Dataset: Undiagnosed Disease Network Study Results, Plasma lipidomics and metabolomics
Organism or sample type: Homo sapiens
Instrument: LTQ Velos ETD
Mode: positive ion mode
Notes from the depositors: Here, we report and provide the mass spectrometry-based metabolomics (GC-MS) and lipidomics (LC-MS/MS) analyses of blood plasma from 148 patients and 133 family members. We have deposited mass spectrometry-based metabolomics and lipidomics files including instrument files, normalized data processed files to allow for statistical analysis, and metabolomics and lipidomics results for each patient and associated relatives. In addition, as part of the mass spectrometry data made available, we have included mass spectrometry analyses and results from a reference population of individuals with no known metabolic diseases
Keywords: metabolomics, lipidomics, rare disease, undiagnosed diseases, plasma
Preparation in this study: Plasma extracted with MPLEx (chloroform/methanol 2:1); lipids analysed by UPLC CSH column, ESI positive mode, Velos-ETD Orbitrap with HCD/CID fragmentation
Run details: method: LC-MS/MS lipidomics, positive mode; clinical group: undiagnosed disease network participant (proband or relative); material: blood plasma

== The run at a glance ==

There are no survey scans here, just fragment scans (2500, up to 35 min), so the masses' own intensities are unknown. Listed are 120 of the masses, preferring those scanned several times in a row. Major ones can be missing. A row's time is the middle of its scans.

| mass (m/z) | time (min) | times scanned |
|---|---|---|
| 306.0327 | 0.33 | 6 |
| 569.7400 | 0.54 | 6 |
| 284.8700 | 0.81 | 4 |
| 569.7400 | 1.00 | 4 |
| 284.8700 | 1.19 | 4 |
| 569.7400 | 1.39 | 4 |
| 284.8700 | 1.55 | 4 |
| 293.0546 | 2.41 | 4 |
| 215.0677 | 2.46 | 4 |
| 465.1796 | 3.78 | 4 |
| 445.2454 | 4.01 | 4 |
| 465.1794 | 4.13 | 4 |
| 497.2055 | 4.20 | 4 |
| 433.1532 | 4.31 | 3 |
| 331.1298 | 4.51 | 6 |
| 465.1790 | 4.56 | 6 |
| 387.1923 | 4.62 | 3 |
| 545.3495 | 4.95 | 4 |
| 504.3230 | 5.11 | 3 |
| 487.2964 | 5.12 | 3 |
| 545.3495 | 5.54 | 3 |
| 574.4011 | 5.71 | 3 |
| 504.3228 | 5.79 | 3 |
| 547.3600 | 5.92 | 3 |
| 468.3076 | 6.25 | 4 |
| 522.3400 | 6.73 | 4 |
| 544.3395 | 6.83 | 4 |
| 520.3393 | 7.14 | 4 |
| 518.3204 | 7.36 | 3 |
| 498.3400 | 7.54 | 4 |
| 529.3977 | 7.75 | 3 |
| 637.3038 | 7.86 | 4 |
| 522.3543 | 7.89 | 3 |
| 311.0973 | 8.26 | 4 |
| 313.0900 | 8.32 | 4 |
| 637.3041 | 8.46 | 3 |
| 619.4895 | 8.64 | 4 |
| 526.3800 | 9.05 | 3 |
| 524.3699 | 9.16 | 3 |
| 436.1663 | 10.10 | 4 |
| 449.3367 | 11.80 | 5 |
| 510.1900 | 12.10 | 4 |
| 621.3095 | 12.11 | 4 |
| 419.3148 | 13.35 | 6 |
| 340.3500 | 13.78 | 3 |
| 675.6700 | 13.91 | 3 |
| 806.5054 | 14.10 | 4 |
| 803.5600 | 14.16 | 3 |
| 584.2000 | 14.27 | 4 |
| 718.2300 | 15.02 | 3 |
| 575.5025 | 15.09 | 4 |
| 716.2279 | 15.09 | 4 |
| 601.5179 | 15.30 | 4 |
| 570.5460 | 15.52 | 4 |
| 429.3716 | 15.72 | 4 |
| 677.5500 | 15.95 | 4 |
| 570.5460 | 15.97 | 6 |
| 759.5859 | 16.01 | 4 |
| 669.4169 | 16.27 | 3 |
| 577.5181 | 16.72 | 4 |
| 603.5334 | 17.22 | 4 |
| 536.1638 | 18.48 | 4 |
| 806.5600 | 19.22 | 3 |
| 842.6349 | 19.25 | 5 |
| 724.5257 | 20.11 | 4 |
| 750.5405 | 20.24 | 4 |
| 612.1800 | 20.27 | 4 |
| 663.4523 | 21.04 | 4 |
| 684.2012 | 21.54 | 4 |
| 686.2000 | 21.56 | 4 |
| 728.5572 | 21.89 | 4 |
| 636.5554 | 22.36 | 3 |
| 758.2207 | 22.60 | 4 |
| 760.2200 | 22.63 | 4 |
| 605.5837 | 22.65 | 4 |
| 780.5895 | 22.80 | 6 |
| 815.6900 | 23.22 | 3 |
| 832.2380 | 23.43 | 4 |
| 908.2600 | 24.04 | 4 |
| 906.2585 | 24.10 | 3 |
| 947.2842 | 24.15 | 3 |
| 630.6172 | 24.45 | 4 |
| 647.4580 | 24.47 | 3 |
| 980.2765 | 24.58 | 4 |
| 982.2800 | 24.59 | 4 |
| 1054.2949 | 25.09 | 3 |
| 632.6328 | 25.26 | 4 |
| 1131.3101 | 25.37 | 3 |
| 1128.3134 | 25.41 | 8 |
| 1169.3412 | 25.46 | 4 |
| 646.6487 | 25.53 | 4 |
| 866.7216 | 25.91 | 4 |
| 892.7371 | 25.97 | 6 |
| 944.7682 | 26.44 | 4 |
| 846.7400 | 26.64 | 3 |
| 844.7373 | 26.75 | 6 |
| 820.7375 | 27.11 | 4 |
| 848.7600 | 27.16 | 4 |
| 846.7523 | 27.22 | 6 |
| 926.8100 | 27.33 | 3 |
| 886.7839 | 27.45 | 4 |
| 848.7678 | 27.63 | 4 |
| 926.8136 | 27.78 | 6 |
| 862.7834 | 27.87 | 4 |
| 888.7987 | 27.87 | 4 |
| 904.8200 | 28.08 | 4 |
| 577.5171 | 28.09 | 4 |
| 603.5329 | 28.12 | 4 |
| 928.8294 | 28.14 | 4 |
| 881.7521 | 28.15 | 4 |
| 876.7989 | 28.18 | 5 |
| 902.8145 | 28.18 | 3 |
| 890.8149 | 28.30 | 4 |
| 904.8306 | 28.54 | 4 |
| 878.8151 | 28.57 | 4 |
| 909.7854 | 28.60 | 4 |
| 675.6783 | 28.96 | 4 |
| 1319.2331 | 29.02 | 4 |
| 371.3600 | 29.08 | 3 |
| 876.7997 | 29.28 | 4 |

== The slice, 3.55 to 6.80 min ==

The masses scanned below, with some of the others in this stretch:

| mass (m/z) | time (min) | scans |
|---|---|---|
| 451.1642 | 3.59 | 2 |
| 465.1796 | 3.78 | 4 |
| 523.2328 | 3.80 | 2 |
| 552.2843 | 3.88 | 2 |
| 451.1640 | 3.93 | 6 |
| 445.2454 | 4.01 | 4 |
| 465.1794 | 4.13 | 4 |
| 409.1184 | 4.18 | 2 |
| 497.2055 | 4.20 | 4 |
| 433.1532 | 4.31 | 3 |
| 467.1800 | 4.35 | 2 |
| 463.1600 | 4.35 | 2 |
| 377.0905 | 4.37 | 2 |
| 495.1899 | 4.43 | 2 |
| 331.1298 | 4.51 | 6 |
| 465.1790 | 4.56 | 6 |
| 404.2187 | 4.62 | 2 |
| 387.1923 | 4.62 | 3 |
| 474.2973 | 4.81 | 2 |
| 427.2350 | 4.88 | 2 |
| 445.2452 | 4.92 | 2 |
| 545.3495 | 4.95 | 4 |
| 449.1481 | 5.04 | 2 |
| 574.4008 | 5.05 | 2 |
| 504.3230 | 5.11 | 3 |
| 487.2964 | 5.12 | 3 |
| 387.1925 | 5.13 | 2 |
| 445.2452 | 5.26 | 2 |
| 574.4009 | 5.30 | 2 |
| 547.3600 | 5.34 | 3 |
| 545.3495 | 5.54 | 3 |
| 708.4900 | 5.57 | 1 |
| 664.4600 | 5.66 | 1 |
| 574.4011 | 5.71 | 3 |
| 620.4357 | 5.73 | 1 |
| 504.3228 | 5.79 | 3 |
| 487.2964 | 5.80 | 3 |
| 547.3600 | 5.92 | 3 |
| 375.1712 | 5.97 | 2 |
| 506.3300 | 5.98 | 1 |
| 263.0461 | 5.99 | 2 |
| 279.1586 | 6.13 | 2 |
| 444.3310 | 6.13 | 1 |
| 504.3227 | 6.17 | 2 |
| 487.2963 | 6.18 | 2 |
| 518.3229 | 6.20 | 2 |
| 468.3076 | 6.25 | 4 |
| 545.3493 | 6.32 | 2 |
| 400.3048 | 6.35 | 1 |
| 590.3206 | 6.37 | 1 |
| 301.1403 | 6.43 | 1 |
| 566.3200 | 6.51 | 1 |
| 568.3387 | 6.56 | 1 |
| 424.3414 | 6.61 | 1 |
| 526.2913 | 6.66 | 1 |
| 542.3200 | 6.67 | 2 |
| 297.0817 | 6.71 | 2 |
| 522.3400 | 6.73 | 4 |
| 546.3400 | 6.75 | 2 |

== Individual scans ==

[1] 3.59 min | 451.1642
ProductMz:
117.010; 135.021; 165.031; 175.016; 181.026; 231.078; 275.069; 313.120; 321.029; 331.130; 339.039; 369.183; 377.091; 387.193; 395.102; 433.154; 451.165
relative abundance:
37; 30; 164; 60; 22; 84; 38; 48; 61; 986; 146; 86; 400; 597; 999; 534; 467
Mass differences fit H2O to 433.154, C4H8 to 395.102. Ranked ion formulas (unconfirmed): C19H33O8P2+ 0.37.

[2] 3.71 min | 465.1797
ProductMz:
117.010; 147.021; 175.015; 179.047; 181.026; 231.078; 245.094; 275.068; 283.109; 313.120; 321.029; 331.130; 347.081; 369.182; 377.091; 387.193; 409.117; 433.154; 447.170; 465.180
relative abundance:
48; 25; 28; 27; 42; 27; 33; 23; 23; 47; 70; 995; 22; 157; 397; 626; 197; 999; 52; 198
Mass differences fit CH4O to 433.154, C4H8 to 409.117. Ranked ion formulas (unconfirmed): C20H35O8P2+ 0.44.

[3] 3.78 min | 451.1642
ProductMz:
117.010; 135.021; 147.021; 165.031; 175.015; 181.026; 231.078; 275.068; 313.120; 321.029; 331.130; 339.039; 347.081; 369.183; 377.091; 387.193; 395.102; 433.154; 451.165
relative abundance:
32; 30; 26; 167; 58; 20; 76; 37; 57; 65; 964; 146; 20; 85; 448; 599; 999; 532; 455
Mass differences fit H2O to 433.154, C4H8 to 395.102. Ranked ion formulas (unconfirmed): C19H33O8P2+ 0.37.

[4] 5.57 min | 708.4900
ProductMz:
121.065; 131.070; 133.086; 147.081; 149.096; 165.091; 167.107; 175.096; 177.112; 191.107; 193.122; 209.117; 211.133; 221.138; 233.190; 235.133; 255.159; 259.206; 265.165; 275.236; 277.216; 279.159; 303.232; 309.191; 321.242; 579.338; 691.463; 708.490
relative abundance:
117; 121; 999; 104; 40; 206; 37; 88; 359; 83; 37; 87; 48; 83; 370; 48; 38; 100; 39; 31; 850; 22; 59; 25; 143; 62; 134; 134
C36H70NO12+; most likely C36H66O12 as [M+NH4]+. No structure assigned.
Chance of each structure for C36H66O12 [M+NH4]+: Octoxynol-11, CC(C)(C)CC(C)(C)c1ccc(OCCOCCOCCOCCOCCOCCOCCOCCOCCOCCOCCO)cc1, p=0.44; CCCCCCCCc1ccc(OCCOCCOCCOCCOCCOCCOCCOCCOCCOCCOCCO)cc1, p=0.20; something else, p=0.36
Assigned peaks: 708.490 = C36H70NO12+ (precursor); 691.463 = C36H67O12+ (loss of NH3); 579.338 = C28H51O12+; 321.242 = C20H33O3+; 303.232 = C20H31O2+; 277.216 = C18H29O2+; 259.206 = C18H27O+; 235.133 = C14H19O3+; 233.190 = C16H25O+; 221.138 = C10H21O5+; 211.133 = C12H19O3+; 209.117 = C12H17O3+; 191.107 = C12H15O2+; 177.112 = C8H17O4+; 175.096 = C8H15O4+; 165.091 = C10H13O2+; 147.081 = C10H11O+; 133.086 = C6H13O3+; 131.070 = C6H11O3+; 121.065 = C8H9O+

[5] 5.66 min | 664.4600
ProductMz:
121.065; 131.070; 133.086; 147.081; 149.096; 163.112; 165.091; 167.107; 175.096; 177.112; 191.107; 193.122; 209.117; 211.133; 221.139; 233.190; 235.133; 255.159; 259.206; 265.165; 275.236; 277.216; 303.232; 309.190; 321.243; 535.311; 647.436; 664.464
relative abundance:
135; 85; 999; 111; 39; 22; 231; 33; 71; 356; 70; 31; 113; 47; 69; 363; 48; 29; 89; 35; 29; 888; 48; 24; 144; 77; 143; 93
C34H66NO11+; most likely C34H62O11 as [M+NH4]+. No structure assigned. Class: Benzene and substituted derivatives.
Chance of each structure for C34H62O11 [M+NH4]+: Oxtoxynol-10, CC(C)(C)CC(C)(C)c1ccc(OCCOCCOCCOCCOCCOCCOCCOCCOCCOCCO)cc1, p=0.47; CCCCCCCCc1ccc(OCCOCCOCCOCCOCCOCCOCCOCCOCCOCCO)cc1, p=0.09; CCCCCC(C)(C)c1ccc(OCCOCCOCCOCCOCCOCCOCCOCCOCCOCCO)cc1, p=0.03; something else, p=0.41
Assigned peaks: 664.464 = C34H66NO11+ (precursor); 647.436 = C34H63O11+ (loss of NH3); 535.311 = C26H47O11+; 321.243 = C20H33O3+; 303.232 = C20H31O2+; 277.216 = C18H29O2+; 259.206 = C18H27O+; 235.133 = C14H19O3+; 233.190 = C16H25O+; 221.139 = C10H21O5+; 211.133 = C12H19O3+; 209.117 = C12H17O3+; 191.107 = C12H15O2+; 177.112 = C8H17O4+; 175.096 = C8H15O4+; 165.091 = C10H13O2+; 147.081 = C10H11O+; 133.086 = C6H13O3+; 131.070 = C6H11O3+; 121.065 = C8H9O+

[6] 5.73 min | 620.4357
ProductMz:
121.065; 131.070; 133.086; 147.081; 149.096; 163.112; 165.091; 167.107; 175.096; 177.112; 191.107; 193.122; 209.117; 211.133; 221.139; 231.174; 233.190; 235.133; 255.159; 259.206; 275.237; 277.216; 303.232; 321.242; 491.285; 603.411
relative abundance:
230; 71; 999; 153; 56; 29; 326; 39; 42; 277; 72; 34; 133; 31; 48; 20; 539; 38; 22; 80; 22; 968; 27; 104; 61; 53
C32H62NO10+; most likely C32H58O10 as [M+NH4]+. No structure assigned.
Chance of each structure for C32H58O10 [M+NH4]+: Igepal CA, CC(C)(C)CC(C)(C)c1ccc(OCCOCCOCCOCCOCCOCCOCCOCCOCCO)cc1, p=0.44; CCCCCCCCc1ccc(OCCOCCOCCOCCOCCOCCOCCOCCOCCO)cc1, p=0.14; something else, p=0.42
Assigned peaks: 603.411 = C32H59O10+ (loss of NH3); 491.285 = C24H43O10+; 321.242 = C20H33O3+; 277.216 = C18H29O2+; 259.206 = C18H27O+; 233.190 = C16H25O+; 221.139 = C10H21O5+; 209.117 = C12H17O3+; 191.107 = C12H15O2+; 177.112 = C8H17O4+; 175.096 = C8H15O4+; 165.091 = C10H13O2+; 149.096 = C10H13O+; 147.081 = C10H11O+; 133.086 = C6H13O3+; 131.070 = C6H11O3+; 121.065 = C8H9O+

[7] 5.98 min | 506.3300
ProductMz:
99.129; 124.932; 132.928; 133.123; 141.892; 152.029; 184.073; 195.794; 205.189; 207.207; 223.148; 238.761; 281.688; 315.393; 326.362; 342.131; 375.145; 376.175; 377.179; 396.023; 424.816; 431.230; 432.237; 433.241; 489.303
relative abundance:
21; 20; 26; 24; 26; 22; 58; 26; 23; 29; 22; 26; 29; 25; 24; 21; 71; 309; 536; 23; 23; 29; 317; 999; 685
Mass differences fit NH3 to 489.303.

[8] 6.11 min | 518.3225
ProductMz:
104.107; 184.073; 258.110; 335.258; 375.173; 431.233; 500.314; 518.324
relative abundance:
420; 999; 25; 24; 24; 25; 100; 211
Level 3: LPC 18:3 | C26H48NO7P | [M+H]+. Double-bond position and branching are not determined.
Assigned peaks: 518.324 = C26H49NO7P+ (precursor); 500.314 = C26H47NO6P+ (loss of H2O); 184.073 = C5H15NO4P+; 104.107 = C5H14NO+

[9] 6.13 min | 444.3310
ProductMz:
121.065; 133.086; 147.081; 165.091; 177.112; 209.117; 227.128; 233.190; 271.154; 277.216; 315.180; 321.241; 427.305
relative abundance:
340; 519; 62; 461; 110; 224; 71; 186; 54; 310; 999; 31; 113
[M+NH4]+ of C24H42O6, probably CC(C)(C)CC(C)(C)c1ccc(OCCOCCOCCOCCOCCO)cc1.
Chance of each structure for C24H42O6 [M+NH4]+: CC(C)(C)CC(C)(C)c1ccc(OCCOCCOCCOCCOCCO)cc1, p=0.71; CCCCCC(C)(C)c1ccc(OCCOCCOCCOCCOCCO)cc1, p=0.04; something else, p=0.25
Assigned peaks: 427.305 = C24H43O6+ (loss of NH3); 315.180 = C16H27O6+ (*c1ccc(OCCOCCOCCOCCOCCO)cc1); 271.154 = C14H23O5+; 233.190 = C16H25O+ (*CCOc1ccc(C(C)(C)CC(C)(C)C)cc1); 227.128 = C12H19O4+; 209.117 = C12H17O3+; 165.091 = C10H13O2+; 147.081 = C10H11O+; 121.065 = C8H9O+

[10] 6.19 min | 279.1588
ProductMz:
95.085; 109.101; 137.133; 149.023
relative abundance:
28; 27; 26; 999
[M+H]+ of C16H22O4; a weak lead is Dibutyl phthalate, CCCCOC(=O)c1ccccc1C(=O)OCCCC or something close to it.
Assigned peaks: 149.023 = C8H5O3+

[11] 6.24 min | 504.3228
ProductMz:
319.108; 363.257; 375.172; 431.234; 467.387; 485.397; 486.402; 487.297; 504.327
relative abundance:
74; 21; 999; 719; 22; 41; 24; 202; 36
Ion formula probably C29H47NO4P+.
Chance of each structure for C29H43O4P [M+NH4]+: CC(C)(C)c1cc2c(c(C(C)(C)C)c1)OP(=O)(O)Oc1c(cc(C(C)(C)C)cc1C(C)(C)C)C2, p=0.47; something else, p=0.53
Assigned peaks: 504.327 = C29H47NO4P+ (precursor); 487.297 = C29H44O4P+ (loss of NH3); 431.234 = C25H36O4P+ (loss of C4H11N); 375.172 = C21H28O4P+

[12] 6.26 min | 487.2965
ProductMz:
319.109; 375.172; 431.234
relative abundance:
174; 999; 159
[M+H]+ of C29H43O4P; best candidate, uncertain: CC(C)(C)c1cc2c(c(C(C)(C)C)c1)OP(=O)(O)Oc1c(cc(C(C)(C)C)cc1C(C)(C)C)C2.
Chance of each structure for C29H43O4P [M+H]+: CC(C)(C)c1cc2c(c(C(C)(C)C)c1)OP(=O)(O)Oc1c(cc(C(C)(C)C)cc1C(C)(C)C)C2, p=0.54; CC(C)(C)c1ccc2c(C(C)(C)C)c1Cc1c(C(C)(C)C)ccc(c1C(C)(C)C)OP(=O)(O)O2, p=0.04; COP1(=O)Oc2c(cc(C(C)(C)C)cc2C(C)(C)C)-c2cc(C(C)(C)C)cc(C(C)(C)C)c2O1, p=0.04; CC(C)(C)c1cc2c(c(C(C)(C)C)c1)Cc1c(cc(C(C)(C)C)cc1C(C)(C)C)OP(=O)(O)O2, p=0.04; something else, p=0.34
Assigned peaks: 431.234 = C25H36O4P+ (loss of C4H8); 375.172 = C21H28O4P+; 319.109 = C17H20O4P+

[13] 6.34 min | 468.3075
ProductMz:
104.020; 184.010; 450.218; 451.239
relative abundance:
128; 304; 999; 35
Ion formula C22H47NO7P+; adduct and structure open. This scan alone may not settle the call. Much of the strong signal is not assigned to this ion.

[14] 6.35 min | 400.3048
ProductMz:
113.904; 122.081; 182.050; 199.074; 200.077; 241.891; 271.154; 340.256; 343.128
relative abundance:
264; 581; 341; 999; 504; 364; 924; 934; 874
Ion formula probably C22H42NO5+.

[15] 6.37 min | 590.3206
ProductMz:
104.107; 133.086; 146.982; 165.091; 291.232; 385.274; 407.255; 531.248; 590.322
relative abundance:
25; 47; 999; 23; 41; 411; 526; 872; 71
Likely the lipid LPC 22:6 (C30H50NO7P, [M+Na]+).
Assigned peaks: 590.322 = C30H50NNaO7P+ (precursor); 531.248 = C27H41NaO7P+ (loss of C3H9N); 385.274 = C25H37O3+; 291.232 = C19H31O2+; 146.982 = C2H5NaO4P+

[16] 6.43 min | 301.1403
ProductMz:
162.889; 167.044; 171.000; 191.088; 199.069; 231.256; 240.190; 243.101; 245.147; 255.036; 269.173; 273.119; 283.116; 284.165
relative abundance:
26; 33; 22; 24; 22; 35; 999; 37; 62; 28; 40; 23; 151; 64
Ion formula C16H22NaO4+; adduct and structure open. Another ion of the same compound would help confirm this. Much of the strong signal is not assigned to this ion.

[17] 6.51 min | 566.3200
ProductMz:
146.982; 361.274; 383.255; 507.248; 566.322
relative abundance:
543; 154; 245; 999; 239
Likely the lipid LPC 20:4 (C28H50NO7P, [M+Na]+).
Assigned peaks: 566.322 = C28H50NNaO7P+ (precursor); 507.248 = C25H41NaO7P+ (loss of C3H9N); 361.274 = C23H37O3+; 146.982 = C2H5NaO4P+

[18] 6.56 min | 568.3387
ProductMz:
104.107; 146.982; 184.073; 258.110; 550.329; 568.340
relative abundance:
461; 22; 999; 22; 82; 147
Likely the lipid LPC 22:6 (C30H50NO7P, [M+H]+).
Assigned peaks: 568.340 = C30H51NO7P+ (precursor); 550.329 = C30H49NO6P+ (loss of H2O); 184.073 = C5H15NO4P+; 104.107 = C5H14NO+

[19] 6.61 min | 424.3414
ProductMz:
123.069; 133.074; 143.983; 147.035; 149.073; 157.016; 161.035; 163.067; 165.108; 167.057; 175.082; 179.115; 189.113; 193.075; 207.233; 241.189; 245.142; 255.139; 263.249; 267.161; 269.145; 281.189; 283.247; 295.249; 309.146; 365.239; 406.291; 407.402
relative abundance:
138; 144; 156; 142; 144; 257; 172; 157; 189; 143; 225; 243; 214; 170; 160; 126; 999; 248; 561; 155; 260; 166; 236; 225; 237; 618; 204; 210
Ion formula probably C25H46NO4+. This scan alone may not settle the call.

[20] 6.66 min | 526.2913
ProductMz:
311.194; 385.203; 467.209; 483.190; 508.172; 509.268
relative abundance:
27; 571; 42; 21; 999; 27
Ion formula probably C27H45NO7P+. This scan alone may not settle the call. Much of the strong signal is not assigned to this ion.

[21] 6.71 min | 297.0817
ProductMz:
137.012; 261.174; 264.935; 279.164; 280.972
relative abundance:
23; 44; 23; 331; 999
Likely siloxane background ion. This scan alone may not settle the call.

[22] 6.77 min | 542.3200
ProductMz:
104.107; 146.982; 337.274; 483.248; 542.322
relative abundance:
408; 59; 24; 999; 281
C26H50NNaO7P+; most likely C26H50NO7P as [M+Na]+. No structure assigned.
Assigned peaks: 542.322 = C26H50NNaO7P+ (precursor); 483.248 = C23H41NaO7P+ (loss of C3H9N); 146.982 = C2H5NaO4P+; 104.107 = C5H14NO+

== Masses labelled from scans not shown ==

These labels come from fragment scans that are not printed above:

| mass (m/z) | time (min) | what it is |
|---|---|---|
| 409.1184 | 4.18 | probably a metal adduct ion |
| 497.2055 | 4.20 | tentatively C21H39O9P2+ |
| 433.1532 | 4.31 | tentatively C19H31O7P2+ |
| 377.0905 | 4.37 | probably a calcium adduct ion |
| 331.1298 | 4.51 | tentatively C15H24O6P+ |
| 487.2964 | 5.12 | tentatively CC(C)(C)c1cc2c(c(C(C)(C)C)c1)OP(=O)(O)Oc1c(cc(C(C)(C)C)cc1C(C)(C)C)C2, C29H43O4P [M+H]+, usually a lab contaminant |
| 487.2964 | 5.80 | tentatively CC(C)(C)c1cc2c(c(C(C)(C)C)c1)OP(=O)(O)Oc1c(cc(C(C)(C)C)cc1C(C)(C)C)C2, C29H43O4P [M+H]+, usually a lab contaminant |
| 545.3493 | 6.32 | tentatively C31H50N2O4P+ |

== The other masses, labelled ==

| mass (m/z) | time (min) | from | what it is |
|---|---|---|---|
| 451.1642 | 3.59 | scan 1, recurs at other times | unknown (perhaps background, or a peak's tail) |
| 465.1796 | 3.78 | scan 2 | unknown |
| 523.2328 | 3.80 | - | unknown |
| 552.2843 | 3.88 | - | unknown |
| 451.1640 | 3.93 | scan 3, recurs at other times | unknown (perhaps background, or a peak's tail) |
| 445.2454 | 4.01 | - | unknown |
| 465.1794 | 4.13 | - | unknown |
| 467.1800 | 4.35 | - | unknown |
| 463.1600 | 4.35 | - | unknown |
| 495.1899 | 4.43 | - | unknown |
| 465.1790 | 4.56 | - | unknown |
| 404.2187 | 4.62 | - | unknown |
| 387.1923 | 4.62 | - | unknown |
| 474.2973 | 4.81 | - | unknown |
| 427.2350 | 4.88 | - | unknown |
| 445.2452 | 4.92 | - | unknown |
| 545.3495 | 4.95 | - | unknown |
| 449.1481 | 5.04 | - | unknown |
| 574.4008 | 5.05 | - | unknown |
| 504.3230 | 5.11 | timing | probably [M+NH4]+ of the molecule that gives 487.2964 (C29H43O4P), usually a lab contaminant |
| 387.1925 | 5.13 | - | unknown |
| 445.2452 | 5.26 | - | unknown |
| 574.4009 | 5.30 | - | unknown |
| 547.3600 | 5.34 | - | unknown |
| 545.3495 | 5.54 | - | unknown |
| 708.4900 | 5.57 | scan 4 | probably C36H66O12 [M+NH4]+ |
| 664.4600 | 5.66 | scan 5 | probably C34H62O11 [M+NH4]+ |
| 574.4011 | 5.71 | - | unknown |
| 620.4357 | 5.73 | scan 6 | probably C32H58O10 [M+NH4]+ |
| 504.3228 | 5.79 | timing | probably [M+NH4]+ of the molecule that gives 487.2964 (C29H43O4P), usually a lab contaminant |
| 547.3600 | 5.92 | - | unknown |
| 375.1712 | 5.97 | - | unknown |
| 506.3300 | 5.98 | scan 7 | unknown |
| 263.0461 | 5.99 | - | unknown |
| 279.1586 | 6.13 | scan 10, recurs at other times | tentatively Dibutyl phthalate or an isomer, C16H22O4 [M+H]+, usually a lab contaminant (perhaps background, or a peak's tail) |
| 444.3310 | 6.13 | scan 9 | likely CC(C)(C)CC(C)(C)c1ccc(OCCOCCOCCOCCOCCO)cc1, C24H42O6 [M+NH4]+, usually a lab contaminant |
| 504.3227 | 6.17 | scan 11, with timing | probably [M+NH4]+ of the molecule that gives 487.2963 (C29H43O4P), usually a lab contaminant |
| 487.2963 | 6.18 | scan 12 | tentatively CC(C)(C)c1cc2c(c(C(C)(C)C)c1)OP(=O)(O)Oc1c(cc(C(C)(C)C)cc1C(C)(C)C)C2, C29H43O4P [M+H]+, usually a lab contaminant |
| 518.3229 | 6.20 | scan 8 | LPC 18:3, C26H48NO7P [M+H]+ |
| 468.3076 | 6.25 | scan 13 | probably C22H47NO7P+ (the spectrum may be mixed) |
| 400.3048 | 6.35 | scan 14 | tentatively C22H42NO5+ |
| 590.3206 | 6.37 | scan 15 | likely LPC 22:6, C30H50NO7P [M+Na]+ |
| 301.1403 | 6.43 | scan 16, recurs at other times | probably C16H22NaO4+ (the spectrum may be mixed) (perhaps background, or a peak's tail) |
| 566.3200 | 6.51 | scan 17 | likely LPC 20:4, C28H50NO7P [M+Na]+ |
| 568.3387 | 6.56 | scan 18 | likely LPC 22:6, C30H50NO7P [M+H]+ |
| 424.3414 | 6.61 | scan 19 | tentatively C25H46NO4+ |
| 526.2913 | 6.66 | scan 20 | tentatively C27H45NO7P+ (the spectrum may be mixed) |
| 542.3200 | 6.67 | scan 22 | probably C26H50NO7P [M+Na]+ |
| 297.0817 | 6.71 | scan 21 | probably a siloxane background ion |
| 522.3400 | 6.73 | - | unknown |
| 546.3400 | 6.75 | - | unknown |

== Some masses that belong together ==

- At 5.12 min, 2 masses probably come from one molecule, tentatively CC(C)(C)c1cc2c(c(C(C)(C)C)c1)OP(=O)(O)Oc1c(cc(C(C)(C)C)cc1C(C)(C)C)C2 (C29H43O4P), usually a lab contaminant: 487.2964 [M+H]+ and 504.3230 [M+NH4]+.
- At 5.80 min, 2 masses probably come from one molecule, tentatively CC(C)(C)c1cc2c(c(C(C)(C)C)c1)OP(=O)(O)Oc1c(cc(C(C)(C)C)cc1C(C)(C)C)C2 (C29H43O4P), usually a lab contaminant: 487.2964 [M+H]+ and 504.3228 [M+NH4]+.
- At 6.18 min, 2 masses probably come from one molecule, tentatively CC(C)(C)c1cc2c(c(C(C)(C)C)c1)OP(=O)(O)Oc1c(cc(C(C)(C)C)cc1C(C)(C)C)C2 (C29H43O4P), usually a lab contaminant: 487.2963 [M+H]+ and 504.3227 [M+NH4]+.